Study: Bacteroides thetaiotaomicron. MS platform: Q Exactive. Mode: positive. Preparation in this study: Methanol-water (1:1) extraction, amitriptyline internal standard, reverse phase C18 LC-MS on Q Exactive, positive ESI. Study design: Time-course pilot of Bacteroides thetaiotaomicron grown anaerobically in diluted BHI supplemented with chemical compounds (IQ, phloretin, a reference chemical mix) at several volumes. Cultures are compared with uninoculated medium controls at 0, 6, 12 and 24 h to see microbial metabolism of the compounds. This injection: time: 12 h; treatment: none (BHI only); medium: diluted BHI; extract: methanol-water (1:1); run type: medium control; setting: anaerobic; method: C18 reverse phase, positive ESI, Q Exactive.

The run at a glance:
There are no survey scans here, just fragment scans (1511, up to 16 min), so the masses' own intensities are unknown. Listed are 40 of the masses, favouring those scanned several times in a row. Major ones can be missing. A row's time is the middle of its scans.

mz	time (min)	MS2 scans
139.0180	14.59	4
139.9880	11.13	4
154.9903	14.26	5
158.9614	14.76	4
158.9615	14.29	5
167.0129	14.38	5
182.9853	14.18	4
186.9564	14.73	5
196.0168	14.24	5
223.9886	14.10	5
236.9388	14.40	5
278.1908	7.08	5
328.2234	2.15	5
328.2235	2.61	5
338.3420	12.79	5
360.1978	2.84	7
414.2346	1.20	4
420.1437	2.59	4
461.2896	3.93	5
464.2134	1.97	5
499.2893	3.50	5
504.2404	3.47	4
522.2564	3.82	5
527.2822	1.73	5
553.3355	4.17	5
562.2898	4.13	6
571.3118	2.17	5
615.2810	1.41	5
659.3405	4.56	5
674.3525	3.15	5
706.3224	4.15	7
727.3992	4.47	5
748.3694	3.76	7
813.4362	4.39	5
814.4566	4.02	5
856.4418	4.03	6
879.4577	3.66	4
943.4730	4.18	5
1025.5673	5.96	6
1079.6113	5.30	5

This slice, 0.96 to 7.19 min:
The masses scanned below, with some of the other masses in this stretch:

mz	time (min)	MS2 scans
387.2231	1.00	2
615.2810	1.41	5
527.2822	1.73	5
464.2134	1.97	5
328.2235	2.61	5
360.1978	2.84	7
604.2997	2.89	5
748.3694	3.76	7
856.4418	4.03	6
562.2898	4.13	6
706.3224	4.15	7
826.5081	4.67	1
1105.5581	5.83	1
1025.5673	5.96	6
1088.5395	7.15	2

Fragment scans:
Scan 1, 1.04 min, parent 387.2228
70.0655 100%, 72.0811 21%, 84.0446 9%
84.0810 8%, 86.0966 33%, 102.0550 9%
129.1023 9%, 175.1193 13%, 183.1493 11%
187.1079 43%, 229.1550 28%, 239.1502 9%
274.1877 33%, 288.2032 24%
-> Tentative composition C17H31N4O6+.
Annotated peaks: 229.1550 = C11H21N2O3+; 187.1079 = C8H15N2O3+; 183.1493 = C10H19N2O+; 175.1193 = C6H15N4O2+; 129.1023 = C6H13N2O+; 102.0550 = C4H8NO2+; 86.0966 = C5H12N+; 84.0810 = C5H10N+; 84.0446 = C4H6NO+; 72.0811 = C4H10N+; 70.0655 = C4H8N+

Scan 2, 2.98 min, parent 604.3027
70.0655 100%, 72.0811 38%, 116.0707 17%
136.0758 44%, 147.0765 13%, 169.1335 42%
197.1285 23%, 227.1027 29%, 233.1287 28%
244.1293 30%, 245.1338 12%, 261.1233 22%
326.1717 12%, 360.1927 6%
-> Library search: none. Formula candidates: C34H42N3O7+, score 0.11. Small ions: 147.0765 C5H11N2O3+, 136.0758 C8H10NO+, 116.0707 C5H10NO2+, 72.0811 C4H10N+, 70.0655 C4H8N+. Possible markers: 136.0758 (tyrosine immonium), 70.0655 (proline immonium).

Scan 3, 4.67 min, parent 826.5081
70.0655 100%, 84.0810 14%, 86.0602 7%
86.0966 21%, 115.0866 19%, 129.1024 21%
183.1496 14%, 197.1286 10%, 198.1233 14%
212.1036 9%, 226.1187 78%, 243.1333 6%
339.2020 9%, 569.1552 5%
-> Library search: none. No formula scored well. Small ions: 129.1024 C6H13N2O+, 115.0866 C5H11N2O+, 86.0966 C5H12N+, 86.0602 C4H8NO+, 84.0810 C5H10N+, 70.0655 C4H8N+. Possible markers: 86.0966 (leucine or isoleucine immonium), 70.0655 (proline immonium).

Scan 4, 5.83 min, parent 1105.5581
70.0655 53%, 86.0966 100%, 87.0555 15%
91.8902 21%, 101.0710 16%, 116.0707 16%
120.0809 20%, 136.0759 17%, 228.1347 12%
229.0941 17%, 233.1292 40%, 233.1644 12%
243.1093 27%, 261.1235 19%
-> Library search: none. No formula scored well. Small ions: 136.0759 C8H10NO+, 120.0809 C8H10N+, 116.0707 C5H10NO2+, 101.0710 C4H9N2O+, 87.0555 C3H7N2O+, 86.0966 C5H12N+, 70.0655 C4H8N+. Possible markers: 136.0759 (tyrosine immonium), 120.0809 (phenylalanine immonium), 70.0655 (proline immonium).

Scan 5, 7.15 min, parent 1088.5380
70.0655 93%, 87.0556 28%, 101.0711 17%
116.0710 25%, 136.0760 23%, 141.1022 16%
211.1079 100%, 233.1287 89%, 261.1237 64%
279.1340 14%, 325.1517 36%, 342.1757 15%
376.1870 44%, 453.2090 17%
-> Tentative composition C53H74N11O14+.
Annotated peaks: 279.1340 = C14H19N2O4+; 261.1237 = C14H17N2O3+; 233.1287 = C13H17N2O2+; 211.1079 = C10H15N2O3+; 141.1022 = C7H13N2O+; 136.0760 = C8H10NO+; 116.0710 = C5H10NO2+; 101.0711 = C4H9N2O+; 87.0556 = C3H7N2O+; 70.0655 = C4H8N+

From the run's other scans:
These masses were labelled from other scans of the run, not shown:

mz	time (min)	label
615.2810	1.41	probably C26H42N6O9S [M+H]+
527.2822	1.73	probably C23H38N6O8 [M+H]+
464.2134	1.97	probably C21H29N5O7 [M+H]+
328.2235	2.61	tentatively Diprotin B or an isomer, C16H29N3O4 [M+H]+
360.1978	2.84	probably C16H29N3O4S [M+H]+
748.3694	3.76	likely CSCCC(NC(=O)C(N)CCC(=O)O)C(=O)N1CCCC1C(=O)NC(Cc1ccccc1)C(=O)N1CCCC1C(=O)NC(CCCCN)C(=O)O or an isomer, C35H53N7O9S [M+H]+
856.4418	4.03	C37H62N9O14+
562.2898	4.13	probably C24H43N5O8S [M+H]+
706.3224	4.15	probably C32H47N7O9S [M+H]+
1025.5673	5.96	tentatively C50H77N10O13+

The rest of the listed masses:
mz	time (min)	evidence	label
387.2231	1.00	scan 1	tentatively C17H31N4O6+
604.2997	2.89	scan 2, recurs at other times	unknown (perhaps background, or a peak's tail)
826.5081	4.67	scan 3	unknown
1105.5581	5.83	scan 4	unknown
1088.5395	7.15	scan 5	tentatively C53H74N11O14+